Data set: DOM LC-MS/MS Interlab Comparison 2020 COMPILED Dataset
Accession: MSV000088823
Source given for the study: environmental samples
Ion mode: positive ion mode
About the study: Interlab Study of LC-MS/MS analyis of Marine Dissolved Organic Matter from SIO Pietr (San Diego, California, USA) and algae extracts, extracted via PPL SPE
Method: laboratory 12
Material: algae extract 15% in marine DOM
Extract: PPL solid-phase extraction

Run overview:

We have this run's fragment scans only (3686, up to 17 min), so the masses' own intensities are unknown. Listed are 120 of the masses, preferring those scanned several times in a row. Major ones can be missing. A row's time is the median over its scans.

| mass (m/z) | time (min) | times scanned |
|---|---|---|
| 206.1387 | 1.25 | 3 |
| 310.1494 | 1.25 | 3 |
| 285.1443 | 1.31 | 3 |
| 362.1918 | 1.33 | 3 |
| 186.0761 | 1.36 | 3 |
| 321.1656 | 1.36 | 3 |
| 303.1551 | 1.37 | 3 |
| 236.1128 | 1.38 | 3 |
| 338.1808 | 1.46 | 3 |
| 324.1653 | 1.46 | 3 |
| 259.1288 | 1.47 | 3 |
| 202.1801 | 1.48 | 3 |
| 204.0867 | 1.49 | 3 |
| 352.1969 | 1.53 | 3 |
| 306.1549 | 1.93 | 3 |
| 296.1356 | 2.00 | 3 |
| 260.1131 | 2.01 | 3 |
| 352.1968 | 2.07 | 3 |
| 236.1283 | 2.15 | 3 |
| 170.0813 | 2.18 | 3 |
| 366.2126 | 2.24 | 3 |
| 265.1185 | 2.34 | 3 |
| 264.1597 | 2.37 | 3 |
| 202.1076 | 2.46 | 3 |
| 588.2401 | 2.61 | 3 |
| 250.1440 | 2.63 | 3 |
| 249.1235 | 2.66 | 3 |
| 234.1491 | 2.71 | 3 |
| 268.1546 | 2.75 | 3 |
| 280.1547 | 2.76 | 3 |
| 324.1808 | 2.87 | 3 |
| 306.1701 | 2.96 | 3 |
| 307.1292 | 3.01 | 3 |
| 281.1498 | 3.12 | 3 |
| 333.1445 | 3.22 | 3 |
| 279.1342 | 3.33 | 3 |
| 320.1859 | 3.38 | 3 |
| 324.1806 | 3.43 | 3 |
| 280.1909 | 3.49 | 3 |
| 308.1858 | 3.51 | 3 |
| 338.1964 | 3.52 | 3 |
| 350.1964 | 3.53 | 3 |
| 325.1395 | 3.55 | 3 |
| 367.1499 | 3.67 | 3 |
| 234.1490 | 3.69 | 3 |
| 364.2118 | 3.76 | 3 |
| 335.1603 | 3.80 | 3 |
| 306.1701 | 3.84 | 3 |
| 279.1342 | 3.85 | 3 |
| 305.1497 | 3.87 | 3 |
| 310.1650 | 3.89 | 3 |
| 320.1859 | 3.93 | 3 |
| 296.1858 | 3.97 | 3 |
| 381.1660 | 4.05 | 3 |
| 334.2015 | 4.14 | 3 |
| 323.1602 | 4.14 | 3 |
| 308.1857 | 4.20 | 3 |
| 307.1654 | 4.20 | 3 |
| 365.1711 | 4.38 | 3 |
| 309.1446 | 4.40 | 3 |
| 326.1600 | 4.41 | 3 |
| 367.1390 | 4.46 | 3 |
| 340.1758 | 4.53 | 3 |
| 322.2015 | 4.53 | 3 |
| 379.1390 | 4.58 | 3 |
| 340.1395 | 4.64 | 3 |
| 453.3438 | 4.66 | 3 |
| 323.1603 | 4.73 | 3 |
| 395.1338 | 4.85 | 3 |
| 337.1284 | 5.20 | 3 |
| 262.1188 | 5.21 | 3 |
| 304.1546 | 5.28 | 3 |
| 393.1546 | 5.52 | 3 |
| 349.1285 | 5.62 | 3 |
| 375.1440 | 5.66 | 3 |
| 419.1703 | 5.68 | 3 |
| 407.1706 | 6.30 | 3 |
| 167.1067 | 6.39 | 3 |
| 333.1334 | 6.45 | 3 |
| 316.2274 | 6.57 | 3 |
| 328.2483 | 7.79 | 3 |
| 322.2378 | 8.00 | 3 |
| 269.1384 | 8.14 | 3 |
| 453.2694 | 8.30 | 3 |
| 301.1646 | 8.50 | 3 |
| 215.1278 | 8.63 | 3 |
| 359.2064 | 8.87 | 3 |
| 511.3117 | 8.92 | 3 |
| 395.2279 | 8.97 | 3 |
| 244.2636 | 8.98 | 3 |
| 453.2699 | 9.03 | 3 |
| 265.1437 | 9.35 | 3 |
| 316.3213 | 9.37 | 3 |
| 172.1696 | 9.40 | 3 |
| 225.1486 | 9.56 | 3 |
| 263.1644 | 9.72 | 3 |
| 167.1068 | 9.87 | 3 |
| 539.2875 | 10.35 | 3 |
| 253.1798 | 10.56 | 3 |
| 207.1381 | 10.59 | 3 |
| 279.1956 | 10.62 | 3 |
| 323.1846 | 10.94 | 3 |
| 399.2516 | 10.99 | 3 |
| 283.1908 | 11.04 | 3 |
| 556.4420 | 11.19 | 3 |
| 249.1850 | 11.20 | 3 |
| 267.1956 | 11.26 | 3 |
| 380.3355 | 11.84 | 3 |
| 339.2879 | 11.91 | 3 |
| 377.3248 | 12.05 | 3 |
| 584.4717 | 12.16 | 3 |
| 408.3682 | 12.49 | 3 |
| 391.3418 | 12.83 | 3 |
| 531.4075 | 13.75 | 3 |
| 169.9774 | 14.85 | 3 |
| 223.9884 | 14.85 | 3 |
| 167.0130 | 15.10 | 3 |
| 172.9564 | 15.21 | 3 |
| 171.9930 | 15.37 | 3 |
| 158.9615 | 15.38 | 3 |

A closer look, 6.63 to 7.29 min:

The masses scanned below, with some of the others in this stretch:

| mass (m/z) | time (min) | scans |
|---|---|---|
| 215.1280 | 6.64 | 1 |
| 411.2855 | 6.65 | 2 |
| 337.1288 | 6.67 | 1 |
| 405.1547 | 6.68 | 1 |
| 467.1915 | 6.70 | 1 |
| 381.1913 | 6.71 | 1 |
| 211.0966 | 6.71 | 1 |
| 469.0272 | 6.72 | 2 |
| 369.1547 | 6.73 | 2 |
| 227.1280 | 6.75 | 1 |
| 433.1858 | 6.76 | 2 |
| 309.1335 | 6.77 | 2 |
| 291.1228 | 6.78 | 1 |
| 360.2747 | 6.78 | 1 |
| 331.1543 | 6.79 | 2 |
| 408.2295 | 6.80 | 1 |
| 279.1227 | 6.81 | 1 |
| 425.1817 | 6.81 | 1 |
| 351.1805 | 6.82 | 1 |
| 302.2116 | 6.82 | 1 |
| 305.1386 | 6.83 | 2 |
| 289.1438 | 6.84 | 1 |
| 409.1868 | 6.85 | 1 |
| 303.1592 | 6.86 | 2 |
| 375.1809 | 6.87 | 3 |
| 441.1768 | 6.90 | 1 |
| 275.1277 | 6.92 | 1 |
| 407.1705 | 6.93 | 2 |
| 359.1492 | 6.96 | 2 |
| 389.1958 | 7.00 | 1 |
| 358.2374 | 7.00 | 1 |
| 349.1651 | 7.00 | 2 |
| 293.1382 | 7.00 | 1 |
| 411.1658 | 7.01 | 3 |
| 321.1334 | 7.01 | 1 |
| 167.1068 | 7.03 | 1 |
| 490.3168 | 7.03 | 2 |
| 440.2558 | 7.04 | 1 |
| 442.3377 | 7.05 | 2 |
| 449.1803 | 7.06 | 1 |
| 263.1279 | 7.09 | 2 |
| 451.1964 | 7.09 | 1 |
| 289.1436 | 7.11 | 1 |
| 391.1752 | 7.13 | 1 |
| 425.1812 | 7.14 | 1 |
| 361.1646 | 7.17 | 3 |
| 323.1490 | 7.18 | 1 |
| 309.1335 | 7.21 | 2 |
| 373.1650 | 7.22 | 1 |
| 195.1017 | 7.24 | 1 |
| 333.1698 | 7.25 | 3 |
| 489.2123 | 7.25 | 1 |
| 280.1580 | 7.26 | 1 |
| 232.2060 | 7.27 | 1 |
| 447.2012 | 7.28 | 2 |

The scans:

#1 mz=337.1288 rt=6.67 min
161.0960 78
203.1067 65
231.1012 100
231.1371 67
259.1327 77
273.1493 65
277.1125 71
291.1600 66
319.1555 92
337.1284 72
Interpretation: Mass differences fit C6H8O6 to 161.0960. C17H21O7+; most likely C17H20O7 as [M+H]+. No structure assigned. Estimated probability 0.85.

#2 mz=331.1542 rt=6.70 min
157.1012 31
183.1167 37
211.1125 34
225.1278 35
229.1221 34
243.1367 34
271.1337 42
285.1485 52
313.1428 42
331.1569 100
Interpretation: The ion is C19H23O5+. Estimated probability 1.00.

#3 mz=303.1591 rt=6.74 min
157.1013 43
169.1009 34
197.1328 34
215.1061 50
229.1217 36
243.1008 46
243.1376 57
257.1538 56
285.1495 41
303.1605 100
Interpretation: Mass differences fit H2O to 285.1495, CH2O2 to 257.1538, C2H4O2 to 243.1376, C6H10O4 to 157.1013. The ion is C18H23O4+. May be an in-source fragment. Estimated probability 0.99.

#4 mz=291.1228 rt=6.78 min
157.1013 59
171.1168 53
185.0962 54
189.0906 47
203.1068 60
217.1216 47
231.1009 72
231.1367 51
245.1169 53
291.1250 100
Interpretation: Mass differences fit CH2O2 to 245.1169. C16H19O5+; most likely C16H18O5 as [M+H]+. No structure assigned. Estimated probability 0.85.

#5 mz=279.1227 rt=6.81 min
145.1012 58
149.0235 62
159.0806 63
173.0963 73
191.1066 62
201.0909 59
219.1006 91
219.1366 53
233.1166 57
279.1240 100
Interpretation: The ion is C15H19O5+. Estimated probability 1.00.

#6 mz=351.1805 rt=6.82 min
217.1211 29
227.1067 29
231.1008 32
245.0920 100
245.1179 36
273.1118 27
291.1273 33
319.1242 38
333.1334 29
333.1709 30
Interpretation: Mass differences fit H2O to 333.1709. C19H27O6+; most likely C19H26O6 as [M+H]+. No structure assigned. Estimated probability 0.87.

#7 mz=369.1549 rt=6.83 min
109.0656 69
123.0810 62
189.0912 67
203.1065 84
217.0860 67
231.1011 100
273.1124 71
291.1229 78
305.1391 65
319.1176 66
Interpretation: Mass differences fit CH2O2 + H2O to 305.1391, C6H12O6 to 189.0912. The ion is C18H25O8+. Estimated probability 0.99.

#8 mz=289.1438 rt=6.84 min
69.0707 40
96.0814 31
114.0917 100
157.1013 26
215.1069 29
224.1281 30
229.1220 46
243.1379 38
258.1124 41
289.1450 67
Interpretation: Mass differences fit CH2O2 to 243.1379, C5H8O4 to 157.1013. The ion is C17H21O4+. Estimated probability 1.00.

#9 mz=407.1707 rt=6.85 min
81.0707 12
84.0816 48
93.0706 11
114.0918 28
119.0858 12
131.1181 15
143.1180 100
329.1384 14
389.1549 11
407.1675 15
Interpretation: Small ions: 143.1180 C7H15N2O+, 131.1181 C6H15N2O+, 114.0918 C6H12NO+, 84.0816 C5H10N+, 81.0707 C6H9+. Ranked ion formulas (unconfirmed): C22H23N4O4+ 0.12. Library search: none.

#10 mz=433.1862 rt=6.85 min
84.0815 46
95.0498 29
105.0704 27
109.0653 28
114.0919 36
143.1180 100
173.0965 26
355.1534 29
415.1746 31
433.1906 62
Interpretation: Small ions: 114.0919 C6H12NO+, 109.0653 C7H9O+, 105.0704 C8H9+, 95.0498 C6H7O+, 84.0815 C5H10N+. Formula: undetermined. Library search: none.

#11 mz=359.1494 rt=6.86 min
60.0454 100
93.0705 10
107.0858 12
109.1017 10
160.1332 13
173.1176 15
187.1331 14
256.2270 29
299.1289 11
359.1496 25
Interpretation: Mass differences fit C2H4O2 to 299.1289. C20H23O6+; most likely C20H22O6 as [M+H]+. No structure assigned.

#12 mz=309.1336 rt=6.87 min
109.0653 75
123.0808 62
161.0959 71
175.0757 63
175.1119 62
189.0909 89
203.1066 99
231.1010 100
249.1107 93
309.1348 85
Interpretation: C16H21O6+; most likely C16H20O6 as [M+H]+. No structure assigned. Estimated probability 0.91.

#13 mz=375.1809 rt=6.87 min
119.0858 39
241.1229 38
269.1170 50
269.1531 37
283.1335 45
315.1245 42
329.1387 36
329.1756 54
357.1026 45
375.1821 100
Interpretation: Mass differences fit CH2O2 to 329.1756, C2H6O to 329.1387. C21H27O6+; most likely C21H26O6 as [M+H]+. No structure assigned. Estimated probability 0.85.

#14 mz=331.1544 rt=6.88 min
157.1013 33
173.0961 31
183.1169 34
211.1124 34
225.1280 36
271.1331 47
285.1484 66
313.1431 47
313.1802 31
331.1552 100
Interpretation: The ion is C19H23O5+. Estimated probability 1.00.

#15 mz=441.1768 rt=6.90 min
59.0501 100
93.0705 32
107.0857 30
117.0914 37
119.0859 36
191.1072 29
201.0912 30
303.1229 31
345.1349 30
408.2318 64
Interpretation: C21H29O10+; most likely C21H28O10 as [M+H]+. No structure assigned. This scan alone may not settle the call. Estimated probability 0.80.

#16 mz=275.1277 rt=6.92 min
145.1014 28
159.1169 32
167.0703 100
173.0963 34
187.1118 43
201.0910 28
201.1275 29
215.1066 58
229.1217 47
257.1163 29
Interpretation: Mass differences fit CH2O2 to 229.1217, C2H4O2 to 215.1066, C2H2O3 to 201.1275. Small ions: 159.1169 C12H15+, 145.1014 C11H13+. Formula: undetermined. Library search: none.

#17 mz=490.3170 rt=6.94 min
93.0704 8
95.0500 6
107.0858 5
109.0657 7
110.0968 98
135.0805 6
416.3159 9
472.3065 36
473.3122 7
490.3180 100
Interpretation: The ion is C28H44NO6+. Estimated probability 1.00.

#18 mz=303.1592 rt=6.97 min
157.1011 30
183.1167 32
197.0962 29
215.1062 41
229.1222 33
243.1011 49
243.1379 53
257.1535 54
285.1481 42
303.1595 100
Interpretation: The ion is C18H23O4+. Estimated probability 0.99.

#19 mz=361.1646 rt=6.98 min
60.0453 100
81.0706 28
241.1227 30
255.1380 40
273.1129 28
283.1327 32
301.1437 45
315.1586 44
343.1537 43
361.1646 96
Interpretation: Mass differences fit C2H4O2 to 301.1437. C20H25O6+; most likely C20H24O6 as [M+H]+. No structure assigned. Estimated probability 0.87.

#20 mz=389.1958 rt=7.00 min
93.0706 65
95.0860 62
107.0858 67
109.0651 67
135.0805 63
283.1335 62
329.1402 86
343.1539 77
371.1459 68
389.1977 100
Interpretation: C22H29O6+; most likely C22H28O6 as [M+H]+. No structure assigned. Estimated probability 0.91.

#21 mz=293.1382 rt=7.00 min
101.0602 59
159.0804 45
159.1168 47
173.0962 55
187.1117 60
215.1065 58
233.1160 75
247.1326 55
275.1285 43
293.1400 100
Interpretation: Mass differences fit H2O to 275.1285, CH2O2 to 247.1326. The ion is C16H21O5+. Estimated probability 1.00.

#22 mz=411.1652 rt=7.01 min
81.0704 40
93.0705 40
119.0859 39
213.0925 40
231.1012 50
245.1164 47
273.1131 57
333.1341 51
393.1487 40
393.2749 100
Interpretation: Mass differences fit C6H12O6 to 231.1012. C20H27O9+; most likely C20H26O9 as [M+H]+. No structure assigned. Estimated probability 0.87.

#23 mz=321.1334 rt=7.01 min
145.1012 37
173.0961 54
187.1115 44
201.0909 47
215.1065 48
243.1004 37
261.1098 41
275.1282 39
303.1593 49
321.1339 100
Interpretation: Mass differences fit CH2O2 to 275.1282, C6H8O6 to 145.1012. C17H21O6+; most likely C17H20O6 as [M+H]+. No structure assigned. Estimated probability 0.77.

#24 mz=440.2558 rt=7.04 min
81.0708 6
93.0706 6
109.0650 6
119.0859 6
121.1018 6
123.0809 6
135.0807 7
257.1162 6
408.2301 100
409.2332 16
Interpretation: Mass differences fit CH4O to 408.2301. Small ions: 135.0807 C9H11O+, 119.0859 C9H11+, 109.0650 C7H9O+, 93.0706 C7H9+, 81.0708 C6H9+. Ranked ion formulas (unconfirmed): C23H39NO5P+ 0.35. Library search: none.

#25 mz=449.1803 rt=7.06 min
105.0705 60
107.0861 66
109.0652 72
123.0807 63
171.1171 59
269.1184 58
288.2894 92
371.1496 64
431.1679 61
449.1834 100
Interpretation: Mass differences fit C6H12O6 to 269.1184. Ion formula probably C23H29O9+. Estimated probability 0.72.

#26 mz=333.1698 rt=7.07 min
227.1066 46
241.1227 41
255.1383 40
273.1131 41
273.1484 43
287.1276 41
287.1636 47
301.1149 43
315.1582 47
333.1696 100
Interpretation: Mass differences fit C2H6O to 287.1276, C2H4O2 to 273.1484. The ion is C19H25O5+. Estimated probability 0.99.

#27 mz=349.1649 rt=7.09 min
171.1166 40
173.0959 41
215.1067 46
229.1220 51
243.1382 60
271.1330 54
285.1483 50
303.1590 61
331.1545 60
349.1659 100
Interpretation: Mass differences fit H2O to 331.1545. C19H25O6+; most likely C19H24O6 as [M+H]+. No structure assigned. Estimated probability 0.77.

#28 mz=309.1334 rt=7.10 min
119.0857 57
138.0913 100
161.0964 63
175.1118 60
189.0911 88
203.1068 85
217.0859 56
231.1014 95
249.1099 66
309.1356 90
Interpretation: C16H21O6+; most likely C16H20O6 as [M+H]+. No structure assigned. Estimated probability 0.83.

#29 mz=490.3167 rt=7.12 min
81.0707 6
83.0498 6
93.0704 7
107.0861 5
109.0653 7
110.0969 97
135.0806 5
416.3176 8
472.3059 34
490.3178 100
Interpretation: The ion is C28H44NO6+. Estimated probability 1.00.

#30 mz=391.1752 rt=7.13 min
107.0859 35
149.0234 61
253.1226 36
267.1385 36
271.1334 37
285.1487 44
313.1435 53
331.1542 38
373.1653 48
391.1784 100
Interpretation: C21H27O7+; most likely C21H26O7 as [M+H]+. No structure assigned. Estimated probability 0.76.

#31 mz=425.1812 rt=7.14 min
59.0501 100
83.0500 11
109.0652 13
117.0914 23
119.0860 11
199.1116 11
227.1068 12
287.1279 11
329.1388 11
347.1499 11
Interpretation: C21H29O9+; most likely C21H28O9 as [M+H]+. No structure assigned. Estimated probability 0.96.

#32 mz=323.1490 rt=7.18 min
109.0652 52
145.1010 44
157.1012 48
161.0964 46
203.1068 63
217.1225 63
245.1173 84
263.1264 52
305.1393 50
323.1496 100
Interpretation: C17H23O6+; most likely C17H22O6 as [M+H]+. No structure assigned. Estimated probability 0.89.

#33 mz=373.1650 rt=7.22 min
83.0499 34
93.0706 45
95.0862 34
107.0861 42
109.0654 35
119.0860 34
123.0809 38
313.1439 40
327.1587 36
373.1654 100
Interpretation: The ion is C21H25O6+. Estimated probability 1.00.

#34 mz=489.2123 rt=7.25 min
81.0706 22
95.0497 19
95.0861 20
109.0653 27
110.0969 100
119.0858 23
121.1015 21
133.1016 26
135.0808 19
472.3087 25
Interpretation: Ion formula probably C26H33O9+. The call may need more than this one scan. Estimated probability 0.52.

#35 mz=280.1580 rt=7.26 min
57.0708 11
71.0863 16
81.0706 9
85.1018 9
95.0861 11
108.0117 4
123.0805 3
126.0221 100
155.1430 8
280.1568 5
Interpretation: C12H26NO4S+; most likely C12H25NO4S as [M+H]+. No structure assigned. Estimated probability 0.94. Likely class: Fatty Acyls.

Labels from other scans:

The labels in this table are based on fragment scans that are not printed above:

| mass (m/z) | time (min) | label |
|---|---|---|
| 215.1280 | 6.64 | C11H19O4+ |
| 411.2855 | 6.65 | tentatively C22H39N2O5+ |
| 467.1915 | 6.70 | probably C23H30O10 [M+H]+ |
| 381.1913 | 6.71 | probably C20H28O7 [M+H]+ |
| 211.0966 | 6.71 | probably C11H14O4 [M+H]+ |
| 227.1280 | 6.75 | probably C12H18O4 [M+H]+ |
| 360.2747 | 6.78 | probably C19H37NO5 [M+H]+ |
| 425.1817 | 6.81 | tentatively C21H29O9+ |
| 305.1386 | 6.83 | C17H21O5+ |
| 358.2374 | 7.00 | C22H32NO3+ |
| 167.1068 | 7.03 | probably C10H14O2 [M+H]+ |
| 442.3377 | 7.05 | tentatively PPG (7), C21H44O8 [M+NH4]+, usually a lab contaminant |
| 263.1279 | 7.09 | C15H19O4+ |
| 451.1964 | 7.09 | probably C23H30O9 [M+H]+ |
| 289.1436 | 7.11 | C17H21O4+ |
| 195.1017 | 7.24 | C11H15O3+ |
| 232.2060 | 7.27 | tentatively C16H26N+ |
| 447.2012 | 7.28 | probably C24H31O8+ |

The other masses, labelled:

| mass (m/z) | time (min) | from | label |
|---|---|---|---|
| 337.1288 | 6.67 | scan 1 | probably C17H20O7 [M+H]+ |
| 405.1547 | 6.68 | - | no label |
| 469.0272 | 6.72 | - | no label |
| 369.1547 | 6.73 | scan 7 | C18H25O8+ |
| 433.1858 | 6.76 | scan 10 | no label |
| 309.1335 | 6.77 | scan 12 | probably C16H20O6 [M+H]+ |
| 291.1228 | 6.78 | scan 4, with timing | probably [M+H-H2O]+ of the molecule that gives 309.1335 (C16H20O6) |
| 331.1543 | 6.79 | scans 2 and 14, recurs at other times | C19H23O5+ (perhaps background, or a peak's tail) |
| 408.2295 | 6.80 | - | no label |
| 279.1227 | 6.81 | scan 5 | C15H19O5+ |
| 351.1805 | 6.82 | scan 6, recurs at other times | probably C19H26O6 [M+H]+ (perhaps background, or a peak's tail) |
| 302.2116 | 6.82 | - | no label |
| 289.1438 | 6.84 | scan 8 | C17H21O4+ |
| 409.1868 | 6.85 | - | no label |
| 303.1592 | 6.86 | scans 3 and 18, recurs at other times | C18H23O4+ (perhaps background, or a peak's tail) |
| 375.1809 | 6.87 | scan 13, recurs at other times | probably C21H26O6 [M+H]+ (perhaps background, or a peak's tail) |
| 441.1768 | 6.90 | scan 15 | probably C21H28O10 [M+H]+ |
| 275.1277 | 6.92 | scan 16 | no label |
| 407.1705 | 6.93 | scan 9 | no label |
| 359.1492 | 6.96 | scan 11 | probably C20H22O6 [M+H]+ |
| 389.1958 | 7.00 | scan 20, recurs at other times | probably C22H28O6 [M+H]+ (perhaps background, or a peak's tail) |
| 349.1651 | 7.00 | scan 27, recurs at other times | probably C19H24O6 [M+H]+ (perhaps background, or a peak's tail) |
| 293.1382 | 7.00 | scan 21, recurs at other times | C16H21O5+ (perhaps background, or a peak's tail) |
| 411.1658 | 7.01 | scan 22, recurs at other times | probably C20H26O9 [M+H]+ (perhaps background, or a peak's tail) |
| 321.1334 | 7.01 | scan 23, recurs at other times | probably C17H20O6 [M+H]+ (perhaps background, or a peak's tail) |
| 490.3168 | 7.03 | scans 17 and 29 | C28H44NO6+ |
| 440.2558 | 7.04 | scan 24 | no label |
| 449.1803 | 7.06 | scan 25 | tentatively C23H29O9+ |
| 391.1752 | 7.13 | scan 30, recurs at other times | probably C21H26O7 [M+H]+ (perhaps background, or a peak's tail) |
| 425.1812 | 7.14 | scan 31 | probably C21H28O9 [M+H]+ |
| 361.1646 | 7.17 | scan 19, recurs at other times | probably C20H24O6 [M+H]+ (perhaps background, or a peak's tail) |
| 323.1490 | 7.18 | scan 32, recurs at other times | probably C17H22O6 [M+H]+ (perhaps background, or a peak's tail) |
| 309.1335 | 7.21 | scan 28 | probably C16H20O6 [M+H]+ |
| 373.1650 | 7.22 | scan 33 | C21H25O6+ |
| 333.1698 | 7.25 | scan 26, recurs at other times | C19H25O5+ (perhaps background, or a peak's tail) |
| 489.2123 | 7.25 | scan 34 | tentatively C26H33O9+ |
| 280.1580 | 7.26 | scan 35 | probably C12H25NO4S [M+H]+ |

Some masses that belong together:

- At 6.77 min, 2 masses probably come from one molecule, C16H20O6: 309.1335 [M+H]+ and 291.1228 [M+H-H2O]+.